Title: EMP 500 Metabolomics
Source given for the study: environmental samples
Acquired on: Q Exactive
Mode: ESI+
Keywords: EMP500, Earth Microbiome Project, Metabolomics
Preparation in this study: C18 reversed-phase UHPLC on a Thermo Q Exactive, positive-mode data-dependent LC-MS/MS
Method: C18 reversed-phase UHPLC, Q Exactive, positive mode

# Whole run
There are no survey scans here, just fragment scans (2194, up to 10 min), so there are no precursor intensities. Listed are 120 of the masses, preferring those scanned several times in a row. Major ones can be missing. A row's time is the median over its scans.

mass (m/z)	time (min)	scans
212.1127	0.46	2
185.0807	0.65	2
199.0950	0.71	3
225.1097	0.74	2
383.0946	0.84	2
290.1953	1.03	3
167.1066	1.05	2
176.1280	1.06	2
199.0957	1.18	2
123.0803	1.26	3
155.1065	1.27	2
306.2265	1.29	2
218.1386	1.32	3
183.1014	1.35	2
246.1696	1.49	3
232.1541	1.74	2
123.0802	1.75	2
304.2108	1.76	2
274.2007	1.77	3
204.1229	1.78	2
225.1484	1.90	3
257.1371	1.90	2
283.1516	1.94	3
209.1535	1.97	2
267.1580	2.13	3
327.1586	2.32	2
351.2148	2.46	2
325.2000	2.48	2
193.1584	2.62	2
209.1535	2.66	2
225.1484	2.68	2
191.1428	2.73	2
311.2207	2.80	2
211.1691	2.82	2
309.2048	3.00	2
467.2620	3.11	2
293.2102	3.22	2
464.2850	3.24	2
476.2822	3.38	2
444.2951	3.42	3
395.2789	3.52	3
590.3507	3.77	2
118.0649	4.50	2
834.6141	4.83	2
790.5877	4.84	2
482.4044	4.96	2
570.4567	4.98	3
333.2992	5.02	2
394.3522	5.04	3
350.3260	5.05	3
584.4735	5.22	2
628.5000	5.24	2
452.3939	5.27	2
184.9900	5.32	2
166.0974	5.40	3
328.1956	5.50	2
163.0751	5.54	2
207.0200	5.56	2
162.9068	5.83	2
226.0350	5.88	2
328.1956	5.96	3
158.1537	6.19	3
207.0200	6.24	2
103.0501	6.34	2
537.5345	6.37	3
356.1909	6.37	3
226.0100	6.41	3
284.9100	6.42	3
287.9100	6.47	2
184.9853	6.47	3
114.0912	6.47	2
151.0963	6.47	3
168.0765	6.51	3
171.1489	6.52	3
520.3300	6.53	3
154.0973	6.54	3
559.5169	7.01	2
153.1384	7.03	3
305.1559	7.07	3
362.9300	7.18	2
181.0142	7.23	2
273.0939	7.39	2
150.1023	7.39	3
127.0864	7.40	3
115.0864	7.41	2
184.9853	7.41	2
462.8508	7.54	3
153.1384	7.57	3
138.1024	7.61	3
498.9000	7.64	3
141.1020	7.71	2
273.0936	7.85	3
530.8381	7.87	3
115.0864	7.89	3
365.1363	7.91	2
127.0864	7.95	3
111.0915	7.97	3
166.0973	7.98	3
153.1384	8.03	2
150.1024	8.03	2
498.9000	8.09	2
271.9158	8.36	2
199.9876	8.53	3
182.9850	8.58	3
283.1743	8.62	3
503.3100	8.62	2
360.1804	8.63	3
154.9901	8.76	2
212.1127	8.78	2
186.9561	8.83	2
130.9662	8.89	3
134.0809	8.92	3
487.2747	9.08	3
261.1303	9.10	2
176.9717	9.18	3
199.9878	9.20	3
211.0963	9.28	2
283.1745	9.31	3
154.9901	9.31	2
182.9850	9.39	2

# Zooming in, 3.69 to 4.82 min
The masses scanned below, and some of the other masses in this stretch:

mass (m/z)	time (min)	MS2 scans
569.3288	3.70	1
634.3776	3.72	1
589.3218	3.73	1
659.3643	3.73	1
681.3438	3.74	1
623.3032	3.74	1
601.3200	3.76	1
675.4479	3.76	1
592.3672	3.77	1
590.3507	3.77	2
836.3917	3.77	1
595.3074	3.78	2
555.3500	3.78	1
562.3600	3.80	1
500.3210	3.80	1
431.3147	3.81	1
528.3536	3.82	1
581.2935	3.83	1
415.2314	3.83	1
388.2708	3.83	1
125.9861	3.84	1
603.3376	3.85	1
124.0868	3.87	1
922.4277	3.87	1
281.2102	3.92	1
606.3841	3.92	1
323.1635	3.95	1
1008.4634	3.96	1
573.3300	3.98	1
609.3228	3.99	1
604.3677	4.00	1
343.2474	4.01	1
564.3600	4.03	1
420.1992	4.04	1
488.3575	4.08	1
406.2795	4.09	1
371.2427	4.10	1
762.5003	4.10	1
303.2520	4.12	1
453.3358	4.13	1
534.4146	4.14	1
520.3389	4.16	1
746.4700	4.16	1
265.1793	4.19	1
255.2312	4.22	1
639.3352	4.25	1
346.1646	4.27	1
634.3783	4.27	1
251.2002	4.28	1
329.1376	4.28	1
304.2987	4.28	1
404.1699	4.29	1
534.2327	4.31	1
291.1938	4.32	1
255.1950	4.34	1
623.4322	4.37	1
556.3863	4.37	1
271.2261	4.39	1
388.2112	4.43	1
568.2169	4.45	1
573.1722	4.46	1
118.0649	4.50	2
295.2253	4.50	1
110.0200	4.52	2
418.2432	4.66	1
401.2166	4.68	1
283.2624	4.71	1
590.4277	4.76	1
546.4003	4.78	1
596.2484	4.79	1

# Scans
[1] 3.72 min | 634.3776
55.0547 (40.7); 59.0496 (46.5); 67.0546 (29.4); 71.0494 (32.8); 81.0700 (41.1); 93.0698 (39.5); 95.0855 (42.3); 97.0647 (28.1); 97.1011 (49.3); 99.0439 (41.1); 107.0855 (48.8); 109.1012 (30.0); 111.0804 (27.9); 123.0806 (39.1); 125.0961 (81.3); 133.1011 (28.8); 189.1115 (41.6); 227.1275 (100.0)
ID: Best ion formula, uncertain: C31H56NO12+.
Annotated peaks: 55.0547 = C4H7+ | 59.0496 = C3H7O+ | 67.0546 = C5H7+ | 71.0494 = C4H7O+ | 81.0700 = C6H9+ | 93.0698 = C7H9+ | 95.0855 = C7H11+ | 97.0647 = C6H9O+ | 97.1011 = C7H13+ | 99.0439 = C5H7O2+ | 107.0855 = C8H11+ | 109.1012 = C8H13+ | 111.0804 = C7H11O+ | 123.0806 = C8H11O+ | 125.0961 = C8H13O+ | 133.1011 = C10H13+ | 189.1115 = C9H17O4+ | 227.1275 = C12H19O4+

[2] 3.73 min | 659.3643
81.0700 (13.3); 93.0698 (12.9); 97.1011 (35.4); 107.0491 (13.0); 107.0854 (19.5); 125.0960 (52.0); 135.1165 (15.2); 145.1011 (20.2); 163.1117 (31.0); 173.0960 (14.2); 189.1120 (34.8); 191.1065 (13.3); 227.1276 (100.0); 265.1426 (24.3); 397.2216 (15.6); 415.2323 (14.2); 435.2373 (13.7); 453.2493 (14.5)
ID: Small ions: 163.1117 C11H15O+, 145.1011 C11H13+, 135.1165 C10H15+, 125.0960 C8H13O+, 107.0854 C8H11+, 107.0491 C7H7O+, 97.1011 C7H13+, 93.0698 C7H9+, 81.0700 C6H9+. Formula candidates: C33H55O13+, score 0.29.

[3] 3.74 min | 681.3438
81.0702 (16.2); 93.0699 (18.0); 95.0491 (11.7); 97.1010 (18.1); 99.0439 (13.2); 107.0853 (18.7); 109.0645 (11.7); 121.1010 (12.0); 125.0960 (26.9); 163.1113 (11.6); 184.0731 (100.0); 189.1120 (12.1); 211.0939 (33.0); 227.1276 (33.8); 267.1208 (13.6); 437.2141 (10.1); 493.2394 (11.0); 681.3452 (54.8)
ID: Small ions: 125.0960 C8H13O+, 121.1010 C9H13+, 109.0645 C7H9O+, 107.0853 C8H11+, 99.0439 C5H7O2+, 97.1010 C7H13+, 95.0491 C6H7O+, 93.0699 C7H9+, 81.0702 C6H9+. Formula candidates: C33H54NaO13+, score 0.20.

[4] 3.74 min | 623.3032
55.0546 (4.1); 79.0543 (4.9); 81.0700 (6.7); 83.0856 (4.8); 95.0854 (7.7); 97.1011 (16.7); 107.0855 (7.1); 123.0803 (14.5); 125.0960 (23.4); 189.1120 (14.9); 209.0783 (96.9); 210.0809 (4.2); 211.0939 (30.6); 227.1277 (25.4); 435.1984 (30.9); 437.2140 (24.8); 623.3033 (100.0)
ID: Best ion formula, uncertain: C30H48NaO12+.
Annotated peaks: 55.0546 = C4H7+ | 79.0543 = C6H7+ | 81.0700 = C6H9+ | 83.0856 = C6H11+ | 95.0854 = C7H11+ | 97.1011 = C7H13+ | 107.0855 = C8H11+ | 123.0803 = C8H11O+ | 125.0960 = C8H13O+ | 189.1120 = C9H17O4+ | 209.0783 = C9H14NaO4+ | 211.0939 = C9H16NaO4+ | 227.1277 = C12H19O4+ | 435.1984 = C21H32NaO8+ | 437.2140 = C21H34NaO8+ | 623.3033 = precursor

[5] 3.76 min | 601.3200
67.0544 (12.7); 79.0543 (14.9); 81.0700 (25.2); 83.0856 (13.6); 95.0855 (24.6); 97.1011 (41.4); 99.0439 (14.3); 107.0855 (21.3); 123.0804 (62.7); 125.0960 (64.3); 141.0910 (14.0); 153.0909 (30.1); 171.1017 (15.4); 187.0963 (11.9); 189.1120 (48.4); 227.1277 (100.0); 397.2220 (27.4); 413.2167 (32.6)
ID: Likely formula C30H48O12 ([M+H]+, ion C30H49O12+). This scan alone may not settle the call.
Annotated peaks: 67.0544 = C5H7+ | 79.0543 = C6H7+ | 81.0700 = C6H9+ | 83.0856 = C6H11+ | 95.0855 = C7H11+ | 97.1011 = C7H13+ | 99.0439 = C5H7O2+ | 107.0855 = C8H11+ | 123.0804 = C8H11O+ | 125.0960 = C8H13O+ | 141.0910 = C8H13O2+ | 153.0909 = C9H13O2+ | 171.1017 = C9H15O3+ | 187.0963 = C9H15O4+ | 189.1120 = C9H17O4+ | 227.1277 = C12H19O4+ | 397.2220 = C21H33O7+ | 413.2167 = C21H33O8+

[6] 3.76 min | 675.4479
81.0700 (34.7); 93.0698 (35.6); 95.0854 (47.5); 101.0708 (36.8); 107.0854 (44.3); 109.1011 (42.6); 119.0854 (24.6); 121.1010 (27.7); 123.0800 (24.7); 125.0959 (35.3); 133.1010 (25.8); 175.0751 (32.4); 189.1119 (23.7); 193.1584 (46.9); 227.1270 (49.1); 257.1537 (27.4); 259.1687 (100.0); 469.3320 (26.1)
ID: Small ions: 133.1010 C10H13+, 125.0959 C8H13O+, 121.1010 C9H13+, 119.0854 C9H11+, 109.1011 C8H13+, 107.0854 C8H11+, 101.0708 C4H9N2O+, 95.0854 C7H11+, 93.0698 C7H9+, 81.0700 C6H9+. Formula candidates: C39H63O9+, score 0.21; C38H64N2O6P+, score 0.09.

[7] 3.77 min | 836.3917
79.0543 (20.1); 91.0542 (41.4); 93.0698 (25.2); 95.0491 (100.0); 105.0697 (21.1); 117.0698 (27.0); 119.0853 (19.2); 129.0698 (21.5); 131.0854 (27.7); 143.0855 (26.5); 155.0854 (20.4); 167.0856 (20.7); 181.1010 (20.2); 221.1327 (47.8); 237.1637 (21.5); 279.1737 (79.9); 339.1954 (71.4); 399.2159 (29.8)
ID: Small ions: 155.0854 C12H11+, 143.0855 C11H11+, 131.0854 C10H11+, 129.0698 C10H9+, 119.0853 C9H11+, 117.0698 C9H9+, 105.0697 C8H9+, 95.0491 C6H7O+, 93.0698 C7H9+, 91.0542 C7H7+, 79.0543 C6H7+. Possible markers: 91.0542 (benzyl or tropylium).

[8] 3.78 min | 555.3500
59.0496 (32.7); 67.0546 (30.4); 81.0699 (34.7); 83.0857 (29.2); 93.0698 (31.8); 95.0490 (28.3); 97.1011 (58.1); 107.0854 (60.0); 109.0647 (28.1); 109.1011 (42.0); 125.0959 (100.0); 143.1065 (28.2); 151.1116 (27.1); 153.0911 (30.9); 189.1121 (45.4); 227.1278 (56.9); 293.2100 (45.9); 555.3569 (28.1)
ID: Best ion formula, uncertain: C30H51O9+.
Annotated peaks: 59.0496 = C3H7O+ | 67.0546 = C5H7+ | 81.0699 = C6H9+ | 83.0857 = C6H11+ | 93.0698 = C7H9+ | 95.0490 = C6H7O+ | 97.1011 = C7H13+ | 107.0854 = C8H11+ | 109.0647 = C7H9O+ | 109.1011 = C8H13+ | 125.0959 = C8H13O+ | 143.1065 = C8H15O2+ | 151.1116 = C10H15O+ | 153.0911 = C9H13O2+ | 189.1121 = C9H17O4+ | 227.1278 = C12H19O4+ | 293.2100 = C18H29O3+ | 555.3569 = precursor

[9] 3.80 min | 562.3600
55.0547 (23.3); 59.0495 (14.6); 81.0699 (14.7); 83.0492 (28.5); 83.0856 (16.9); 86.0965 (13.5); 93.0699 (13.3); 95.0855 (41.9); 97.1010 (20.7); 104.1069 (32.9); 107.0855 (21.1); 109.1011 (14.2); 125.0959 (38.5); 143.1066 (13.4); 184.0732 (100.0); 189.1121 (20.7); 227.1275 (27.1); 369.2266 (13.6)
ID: Small ions: 143.1066 C8H15O2+, 125.0959 C8H13O+, 109.1011 C8H13+, 107.0855 C8H11+, 104.1069 C5H14NO+, 97.1010 C7H13+, 95.0855 C7H11+, 93.0699 C7H9+, 86.0965 C5H12N+, 83.0856 C6H11+, 83.0492 C5H7O+, 81.0699 C6H9+, 59.0495 C3H7O+, 55.0547 C4H7+. Possible markers: 104.1069 (choline).

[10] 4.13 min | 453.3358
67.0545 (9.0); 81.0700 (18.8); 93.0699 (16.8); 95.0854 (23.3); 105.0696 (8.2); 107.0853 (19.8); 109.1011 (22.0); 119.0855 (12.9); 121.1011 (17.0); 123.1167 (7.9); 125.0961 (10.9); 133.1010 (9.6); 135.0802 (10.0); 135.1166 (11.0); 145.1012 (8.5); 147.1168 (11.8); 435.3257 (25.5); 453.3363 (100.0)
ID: Ion formula C30H45O3+; adduct and structure open.
Annotated peaks: 67.0545 = C5H7+ | 81.0700 = C6H9+ | 93.0699 = C7H9+ | 95.0854 = C7H11+ | 105.0696 = C8H9+ | 107.0853 = C8H11+ | 109.1011 = C8H13+ | 119.0855 = C9H11+ | 121.1011 = C9H13+ | 123.1167 = C9H15+ | 125.0961 = C8H13O+ | 133.1010 = C10H13+ | 135.0802 = C9H11O+ | 135.1166 = C10H15+ | 145.1012 = C11H13+ | 147.1168 = C11H15+ | 435.3257 = C30H43O2+ (loss of H2O) | 453.3363 = precursor

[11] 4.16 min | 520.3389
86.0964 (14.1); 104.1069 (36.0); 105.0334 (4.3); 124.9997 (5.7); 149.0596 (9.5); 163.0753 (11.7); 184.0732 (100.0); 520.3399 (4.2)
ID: lysophosphatidylcholine; LPC 18:2; C26H50NO7P; [M+H]+.
Annotated peaks: 86.0964 = C5H12N+ | 104.1069 = C5H14NO+ | 105.0334 = C7H5O+ | 124.9997 = C2H6O4P+ | 149.0596 = C9H9O2+ | 163.0753 = C10H11O2+ | 184.0732 = C5H15NO4P+ | 520.3399 = precursor

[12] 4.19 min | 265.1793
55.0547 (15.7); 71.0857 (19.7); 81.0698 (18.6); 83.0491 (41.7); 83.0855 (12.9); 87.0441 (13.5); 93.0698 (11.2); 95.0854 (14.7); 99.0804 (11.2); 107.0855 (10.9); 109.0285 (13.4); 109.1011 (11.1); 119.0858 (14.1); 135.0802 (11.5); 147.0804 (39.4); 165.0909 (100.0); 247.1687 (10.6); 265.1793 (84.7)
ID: Ion formula C16H25O3+; adduct and structure open.
Annotated peaks: 55.0547 = C4H7+ | 71.0857 = C5H11+ | 81.0698 = C6H9+ | 83.0491 = C5H7O+ | 83.0855 = C6H11+ | 87.0441 = C4H7O2+ | 93.0698 = C7H9+ | 95.0854 = C7H11+ | 99.0804 = C6H11O+ | 107.0855 = C8H11+ | 109.0285 = C6H5O2+ | 109.1011 = C8H13+ | 119.0858 = C9H11+ | 135.0802 = C9H11O+ | 147.0804 = C10H11O+ | 165.0909 = C10H13O2+ | 247.1687 = C16H23O2+ (loss of H2O) | 265.1793 = precursor

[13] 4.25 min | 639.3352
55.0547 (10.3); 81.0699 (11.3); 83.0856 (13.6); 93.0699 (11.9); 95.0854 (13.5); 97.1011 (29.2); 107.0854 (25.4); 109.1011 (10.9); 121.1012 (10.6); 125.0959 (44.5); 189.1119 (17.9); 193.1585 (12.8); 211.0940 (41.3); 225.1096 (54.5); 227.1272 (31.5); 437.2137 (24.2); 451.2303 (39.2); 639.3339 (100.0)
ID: Likely formula C31H52O12 ([M+Na]+, ion C31H52NaO12+). This ion alone may not settle the call.
Annotated peaks: 55.0547 = C4H7+ | 81.0699 = C6H9+ | 83.0856 = C6H11+ | 93.0699 = C7H9+ | 95.0854 = C7H11+ | 97.1011 = C7H13+ | 107.0854 = C8H11+ | 109.1011 = C8H13+ | 121.1012 = C9H13+ | 125.0959 = C8H13O+ | 189.1119 = C9H17O4+ | 193.1585 = C13H21O+ | 211.0940 = C9H16NaO4+ | 225.1096 = C10H18NaO4+ | 227.1272 = C12H19O4+ | 437.2137 = C21H34NaO8+ | 639.3339 = precursor

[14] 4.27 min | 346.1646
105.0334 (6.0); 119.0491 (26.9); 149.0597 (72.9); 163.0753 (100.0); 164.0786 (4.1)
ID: Ion formula C19H24NO5+; adduct and structure open. Class: Benzene and substituted derivatives.
Annotated peaks: 105.0334 = C7H5O+ | 119.0491 = C8H7O+ | 149.0597 = C9H9O2+ | 163.0753 = C10H11O2+

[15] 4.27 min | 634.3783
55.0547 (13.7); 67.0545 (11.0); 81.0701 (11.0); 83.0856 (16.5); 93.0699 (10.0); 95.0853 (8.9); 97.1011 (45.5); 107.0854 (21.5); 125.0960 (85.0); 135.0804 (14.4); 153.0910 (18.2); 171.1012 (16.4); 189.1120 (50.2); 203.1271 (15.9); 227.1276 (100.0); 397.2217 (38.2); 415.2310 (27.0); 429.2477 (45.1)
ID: Comes out with scan 13, and the two masses fit one molecule, C31H52O12, as [M+Na]+ there and [M+NH4]+ here. The ion is then C31H56NO12+.
Annotated peaks: 55.0547 = C4H7+ | 67.0545 = C5H7+ | 81.0701 = C6H9+ | 83.0856 = C6H11+ | 93.0699 = C7H9+ | 95.0853 = C7H11+ | 97.1011 = C7H13+ | 107.0854 = C8H11+ | 125.0960 = C8H13O+ | 135.0804 = C9H11O+ | 153.0910 = C9H13O2+ | 171.1012 = C9H15O3+ | 189.1120 = C9H17O4+ | 203.1271 = C10H19O4+ | 227.1276 = C12H19O4+ | 397.2217 = C21H33O7+ | 415.2310 = C21H35O8+ | 429.2477 = C22H37O8+

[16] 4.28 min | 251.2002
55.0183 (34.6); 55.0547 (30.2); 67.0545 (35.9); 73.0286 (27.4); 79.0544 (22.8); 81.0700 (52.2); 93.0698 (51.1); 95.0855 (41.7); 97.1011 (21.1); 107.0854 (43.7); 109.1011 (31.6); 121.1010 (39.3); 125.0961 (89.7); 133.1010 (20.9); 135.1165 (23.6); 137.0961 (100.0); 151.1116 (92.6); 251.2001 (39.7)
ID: Ion formula C16H27O2+; adduct and structure open.
Annotated peaks: 55.0183 = C3H3O+ | 55.0547 = C4H7+ | 67.0545 = C5H7+ | 73.0286 = C3H5O2+ | 79.0544 = C6H7+ | 81.0700 = C6H9+ | 93.0698 = C7H9+ | 95.0855 = C7H11+ | 97.1011 = C7H13+ | 107.0854 = C8H11+ | 109.1011 = C8H13+ | 121.1010 = C9H13+ | 125.0961 = C8H13O+ | 133.1010 = C10H13+ | 135.1165 = C10H15+ | 137.0961 = C9H13O+ | 151.1116 = C10H15O+ | 251.2001 = precursor

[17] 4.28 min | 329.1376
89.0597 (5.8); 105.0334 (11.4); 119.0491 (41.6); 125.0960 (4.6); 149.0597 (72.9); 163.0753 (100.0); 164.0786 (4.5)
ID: [M+H]+ of C19H20O5; best candidate, uncertain: 2-(2-benzoyloxyethoxy)ethyl 4-methylbenzoate, Cc1ccc(C(=O)OCCOCCOC(=O)c2ccccc2)cc1. Class: Benzene and substituted derivatives.
Chance of each structure for C19H20O5 [M+H]+: 2-(2-benzoyloxyethoxy)ethyl 4-methylbenzoate, Cc1ccc(C(=O)OCCOCCOC(=O)c2ccccc2)cc1 (0.61) | other (0.39)
Annotated peaks: 105.0334 = C7H5O+ | 119.0491 = C8H7O+ | 125.0960 = C8H13O+ | 149.0597 = C9H9O2+ | 163.0753 = C10H11O2+

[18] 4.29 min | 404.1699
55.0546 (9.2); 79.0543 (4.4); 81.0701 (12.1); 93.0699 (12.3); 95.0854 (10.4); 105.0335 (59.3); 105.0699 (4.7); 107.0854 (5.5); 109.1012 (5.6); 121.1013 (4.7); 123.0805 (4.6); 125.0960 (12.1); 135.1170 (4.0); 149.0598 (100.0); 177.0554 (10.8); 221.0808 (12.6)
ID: Likely formula C21H22O7 ([M+NH4]+, ion C21H26NO7+).
Annotated peaks: 55.0546 = C4H7+ | 79.0543 = C6H7+ | 81.0701 = C6H9+ | 93.0699 = C7H9+ | 95.0854 = C7H11+ | 105.0335 = C7H5O+ | 105.0699 = C8H9+ | 107.0854 = C8H11+ | 109.1012 = C8H13+ | 121.1013 = C9H13+ | 123.0805 = C8H11O+ | 125.0960 = C8H13O+ | 135.1170 = C10H15+ | 149.0598 = C9H9O2+ | 177.0554 = C10H9O3+ | 221.0808 = C12H13O4+

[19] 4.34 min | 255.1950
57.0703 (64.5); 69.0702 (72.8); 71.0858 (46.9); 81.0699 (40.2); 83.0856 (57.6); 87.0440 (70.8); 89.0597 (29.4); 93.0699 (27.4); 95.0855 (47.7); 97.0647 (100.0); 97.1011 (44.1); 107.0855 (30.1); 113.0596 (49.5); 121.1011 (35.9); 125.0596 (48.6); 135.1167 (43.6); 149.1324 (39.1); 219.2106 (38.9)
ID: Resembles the [M+H]+ spectrum of FA 14:1 (m/z 227.2006); the precursor differs by +CO. So [M+H]+ of C15H26O3. The link is tentative.
Annotated peaks: 57.0703 = C4H9+ | 69.0702 = C5H9+ | 71.0858 = C5H11+ | 81.0699 = C6H9+ | 83.0856 = C6H11+ | 87.0440 = C4H7O2+ | 93.0699 = C7H9+ | 95.0855 = C7H11+ | 97.0647 = C6H9O+ | 97.1011 = C7H13+ | 107.0855 = C8H11+ | 113.0596 = C6H9O2+ | 121.1011 = C9H13+ | 125.0596 = C7H9O2+ | 135.1167 = C10H15+ | 149.1324 = C11H17+

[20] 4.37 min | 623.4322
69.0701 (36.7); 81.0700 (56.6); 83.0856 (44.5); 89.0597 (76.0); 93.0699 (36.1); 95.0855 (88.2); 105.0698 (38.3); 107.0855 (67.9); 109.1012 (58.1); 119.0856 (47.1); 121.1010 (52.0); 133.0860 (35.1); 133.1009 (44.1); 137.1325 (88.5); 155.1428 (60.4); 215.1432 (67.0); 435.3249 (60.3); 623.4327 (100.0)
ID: Ion formula C39H59O6+; adduct and structure open.
Annotated peaks: 69.0701 = C5H9+ | 81.0700 = C6H9+ | 83.0856 = C6H11+ | 93.0699 = C7H9+ | 95.0855 = C7H11+ | 105.0698 = C8H9+ | 107.0855 = C8H11+ | 109.1012 = C8H13+ | 119.0856 = C9H11+ | 121.1010 = C9H13+ | 133.1009 = C10H13+ | 137.1325 = C10H17+ | 155.1428 = C10H19O+ | 215.1432 = C15H19O+ | 435.3249 = C30H43O2+ | 623.4327 = precursor

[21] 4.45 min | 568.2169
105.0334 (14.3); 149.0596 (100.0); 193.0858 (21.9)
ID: Likely formula C30H30O10 ([M+NH4]+, ion C30H34NO10+).
Chance of each structure for C30H30O10 [M+NH4]+: O=C(OCCOCCOC(=O)c1ccccc1C(=O)OCCOCCOC(=O)c1ccccc1)c1ccccc1 (in silico) (0.19) | other (0.81)
Annotated peaks: 105.0334 = C7H5O+ | 149.0596 = C9H9O2+ | 193.0858 = C11H13O3+

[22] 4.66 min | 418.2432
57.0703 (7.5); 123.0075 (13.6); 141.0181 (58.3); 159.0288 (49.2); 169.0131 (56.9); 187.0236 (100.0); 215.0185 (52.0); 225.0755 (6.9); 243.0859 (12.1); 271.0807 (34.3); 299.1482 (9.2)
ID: Likely formula C20H32O8 ([M+NH4]+, ion C20H36NO8+). Class: Carboxylic acids and derivatives.
Annotated peaks: 57.0703 = C4H9+ | 141.0181 = C6H5O4+ | 159.0288 = C6H7O5+ | 169.0131 = C7H5O5+ | 187.0236 = C7H7O6+ | 215.0185 = C8H7O7+ | 225.0755 = C11H13O5+ | 243.0859 = C11H15O6+ | 299.1482 = C15H23O6+

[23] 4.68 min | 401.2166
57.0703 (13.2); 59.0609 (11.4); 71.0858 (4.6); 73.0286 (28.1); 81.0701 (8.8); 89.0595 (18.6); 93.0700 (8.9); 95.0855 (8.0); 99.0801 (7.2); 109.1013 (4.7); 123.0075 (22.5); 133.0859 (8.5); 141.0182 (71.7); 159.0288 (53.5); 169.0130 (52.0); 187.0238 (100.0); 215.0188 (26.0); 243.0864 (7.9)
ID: Elutes with scan 22, and together they fit one molecule, C20H32O8, as [M+NH4]+ there and [M+H]+ here. That would make the ion C20H33O8+.
Chance of each structure for C20H32O8 [M+H]+: CC(C)(C)OC(=O)CC1(C(=O)OC(C)(C)C)OC(=O)CC1C(=O)OC(C)(C)C (0.06) | CCCCOC(=O)CC(C(=O)OCCCC)=C(CC(=O)O)C(=O)OCCCC (in silico) (0.05) | other (0.89)
Annotated peaks: 57.0703 = C4H9+ | 71.0858 = C5H11+ | 73.0286 = C3H5O2+ | 81.0701 = C6H9+ | 89.0595 = C4H9O2+ | 93.0700 = C7H9+ | 95.0855 = C7H11+ | 99.0801 = C6H11O+ | 109.1013 = C8H13+ | 133.0859 = C6H13O3+ | 141.0182 = C6H5O4+ | 159.0288 = C6H7O5+ | 169.0130 = C7H5O5+ | 187.0238 = C7H7O6+ | 215.0188 = C8H7O7+ | 243.0864 = C11H15O6+

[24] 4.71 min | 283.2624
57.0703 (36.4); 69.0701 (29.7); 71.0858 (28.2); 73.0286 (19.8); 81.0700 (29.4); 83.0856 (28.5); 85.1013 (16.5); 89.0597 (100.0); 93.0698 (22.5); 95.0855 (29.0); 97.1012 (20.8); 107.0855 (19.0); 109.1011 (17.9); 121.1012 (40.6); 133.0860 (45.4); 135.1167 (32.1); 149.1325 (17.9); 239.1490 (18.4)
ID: Ion formula C18H35O2+; adduct and structure open.
Annotated peaks: 57.0703 = C4H9+ | 69.0701 = C5H9+ | 71.0858 = C5H11+ | 73.0286 = C3H5O2+ | 81.0700 = C6H9+ | 83.0856 = C6H11+ | 85.1013 = C6H13+ | 93.0698 = C7H9+ | 95.0855 = C7H11+ | 97.1012 = C7H13+ | 107.0855 = C8H11+ | 109.1011 = C8H13+ | 121.1012 = C9H13+ | 135.1167 = C10H15+ | 149.1325 = C11H17+

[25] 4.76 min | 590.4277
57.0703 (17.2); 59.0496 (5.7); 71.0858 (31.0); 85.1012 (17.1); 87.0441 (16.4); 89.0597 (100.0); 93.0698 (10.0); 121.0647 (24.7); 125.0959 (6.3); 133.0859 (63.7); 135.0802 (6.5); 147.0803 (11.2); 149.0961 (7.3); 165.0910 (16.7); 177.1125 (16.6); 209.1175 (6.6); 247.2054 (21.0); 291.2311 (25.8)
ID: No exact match. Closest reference: Nonoxynol-9, CCCCCCCCCc1ccc(OCCOCCOCCOCCOCCOCCOCCOCCOCCO)cc1 ([M+NH4]+ 634.4525), shifted by -44.0262 (-C2H4O). Likely C31H56O9, observed as [M+NH4]+.
Annotated peaks: 57.0703 = C4H9+ | 71.0858 = C5H11+ | 85.1012 = C6H13+ | 87.0441 = C4H7O2+ | 93.0698 = C7H9+ | 121.0647 = C8H9O+ | 135.0802 = C9H11O+ | 147.0803 = C10H11O+ | 149.0961 = C10H13O+ | 165.0910 = C10H13O2+ | 209.1175 = C12H17O3+ | 247.2054 = C17H27O+ | 291.2311 = C19H31O2+

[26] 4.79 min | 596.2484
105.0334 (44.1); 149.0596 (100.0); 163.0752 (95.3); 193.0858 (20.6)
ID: Likely formula C32H34O10 ([M+NH4]+, ion C32H38NO10+).
Annotated peaks: 105.0334 = C7H5O+ | 149.0596 = C9H9O2+ | 163.0752 = C10H11O2+ | 193.0858 = C11H13O3+

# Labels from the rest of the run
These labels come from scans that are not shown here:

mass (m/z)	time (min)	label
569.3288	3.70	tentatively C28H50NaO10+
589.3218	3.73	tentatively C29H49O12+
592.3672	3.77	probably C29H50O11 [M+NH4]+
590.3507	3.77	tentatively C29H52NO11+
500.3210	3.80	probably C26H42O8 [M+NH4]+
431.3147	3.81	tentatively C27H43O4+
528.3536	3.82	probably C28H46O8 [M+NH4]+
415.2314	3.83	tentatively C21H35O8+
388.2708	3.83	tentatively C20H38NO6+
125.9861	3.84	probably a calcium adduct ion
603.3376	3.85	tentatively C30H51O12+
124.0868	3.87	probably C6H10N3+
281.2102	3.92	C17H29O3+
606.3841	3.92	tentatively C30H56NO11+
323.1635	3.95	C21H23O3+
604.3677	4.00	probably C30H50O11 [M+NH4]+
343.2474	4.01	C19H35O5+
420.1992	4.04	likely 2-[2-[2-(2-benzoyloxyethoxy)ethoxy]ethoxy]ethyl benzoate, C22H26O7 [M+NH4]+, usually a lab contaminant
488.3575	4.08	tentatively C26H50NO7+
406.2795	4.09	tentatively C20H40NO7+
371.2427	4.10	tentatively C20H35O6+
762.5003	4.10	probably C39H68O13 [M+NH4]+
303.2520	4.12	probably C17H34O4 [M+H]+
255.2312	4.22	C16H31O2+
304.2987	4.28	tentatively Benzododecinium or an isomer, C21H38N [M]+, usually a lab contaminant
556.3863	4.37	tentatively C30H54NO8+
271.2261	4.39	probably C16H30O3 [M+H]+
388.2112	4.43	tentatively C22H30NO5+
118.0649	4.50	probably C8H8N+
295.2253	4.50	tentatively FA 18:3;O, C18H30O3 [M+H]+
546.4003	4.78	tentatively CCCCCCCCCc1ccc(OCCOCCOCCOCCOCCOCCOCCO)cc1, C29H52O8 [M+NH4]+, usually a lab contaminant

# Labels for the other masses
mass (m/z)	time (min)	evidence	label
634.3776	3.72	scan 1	tentatively C31H56NO12+
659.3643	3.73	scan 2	not assigned
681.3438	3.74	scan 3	not assigned
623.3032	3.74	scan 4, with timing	probably [M+Na]+ of the molecule that gives 601.3200 (C30H48O12)
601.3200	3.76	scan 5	probably C30H48O12 [M+H]+
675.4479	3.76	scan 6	not assigned
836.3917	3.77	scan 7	not assigned
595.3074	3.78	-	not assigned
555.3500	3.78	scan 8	tentatively C30H51O9+
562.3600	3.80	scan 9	not assigned
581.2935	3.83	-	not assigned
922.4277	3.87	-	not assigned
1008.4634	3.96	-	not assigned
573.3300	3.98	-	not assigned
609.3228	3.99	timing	probably [M+Na]+ of the molecule that gives 604.3677 (C30H50O11)
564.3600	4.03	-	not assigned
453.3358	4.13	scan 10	C30H45O3+
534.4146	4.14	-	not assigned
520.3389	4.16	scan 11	LPC 18:2, C26H50NO7P [M+H]+
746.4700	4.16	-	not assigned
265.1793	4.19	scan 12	C16H25O3+
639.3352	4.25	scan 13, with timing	probably [M+Na]+ of the molecule that gives 634.3783 (C31H52O12)
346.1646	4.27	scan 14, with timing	probably [M+NH4]+ of the molecule that gives 329.1376 (tentatively 2-(2-benzoyloxyethoxy)ethyl 4-methylbenzoate), usually a lab contaminant
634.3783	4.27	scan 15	probably C31H52O12 [M+NH4]+
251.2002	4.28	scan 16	C16H27O2+
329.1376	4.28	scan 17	tentatively 2-(2-benzoyloxyethoxy)ethyl 4-methylbenzoate, C19H20O5 [M+H]+, usually a lab contaminant
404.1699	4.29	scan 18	probably C21H22O7 [M+NH4]+
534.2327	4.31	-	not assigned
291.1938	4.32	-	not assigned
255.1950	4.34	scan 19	probably C15H26O3 [M+H]+
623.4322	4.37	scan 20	C39H59O6+
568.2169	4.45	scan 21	probably C30H30O10 [M+NH4]+
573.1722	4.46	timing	probably [M+Na]+ of the molecule that gives 568.2169 (C30H30O10)
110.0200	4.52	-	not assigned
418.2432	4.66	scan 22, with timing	probably [M+NH4]+ of the molecule that gives 401.2166 (C20H32O8)
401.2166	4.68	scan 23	probably C20H32O8 [M+H]+
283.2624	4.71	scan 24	C18H35O2+
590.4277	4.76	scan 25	probably C31H56O9 [M+NH4]+
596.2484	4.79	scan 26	probably C32H34O10 [M+NH4]+

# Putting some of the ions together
- At 3.76 min, 2 masses probably come from one molecule, C30H48O12: 601.3200 [M+H]+ and 623.3032 [M+Na]+.
- At 4.00 min, 2 masses probably come from one molecule, C30H50O11: 604.3677 [M+NH4]+ and 609.3228 [M+Na]+.
- At 4.27 min, 2 masses probably come from one molecule, C31H52O12: 634.3783 [M+NH4]+ and 639.3352 [M+Na]+.
- At 4.28 min, 2 masses probably come from one molecule, tentatively 2-(2-benzoyloxyethoxy)ethyl 4-methylbenzoate (C19H20O5), usually a lab contaminant: 329.1376 [M+H]+ and 346.1646 [M+NH4]+.
- At 4.45 min, 2 masses probably come from one molecule, C30H30O10: 568.2169 [M+NH4]+ and 573.1722 [M+Na]+.
- At 4.68 min, 2 masses probably come from one molecule, C20H32O8: 401.2166 [M+H]+ and 418.2432 [M+NH4]+.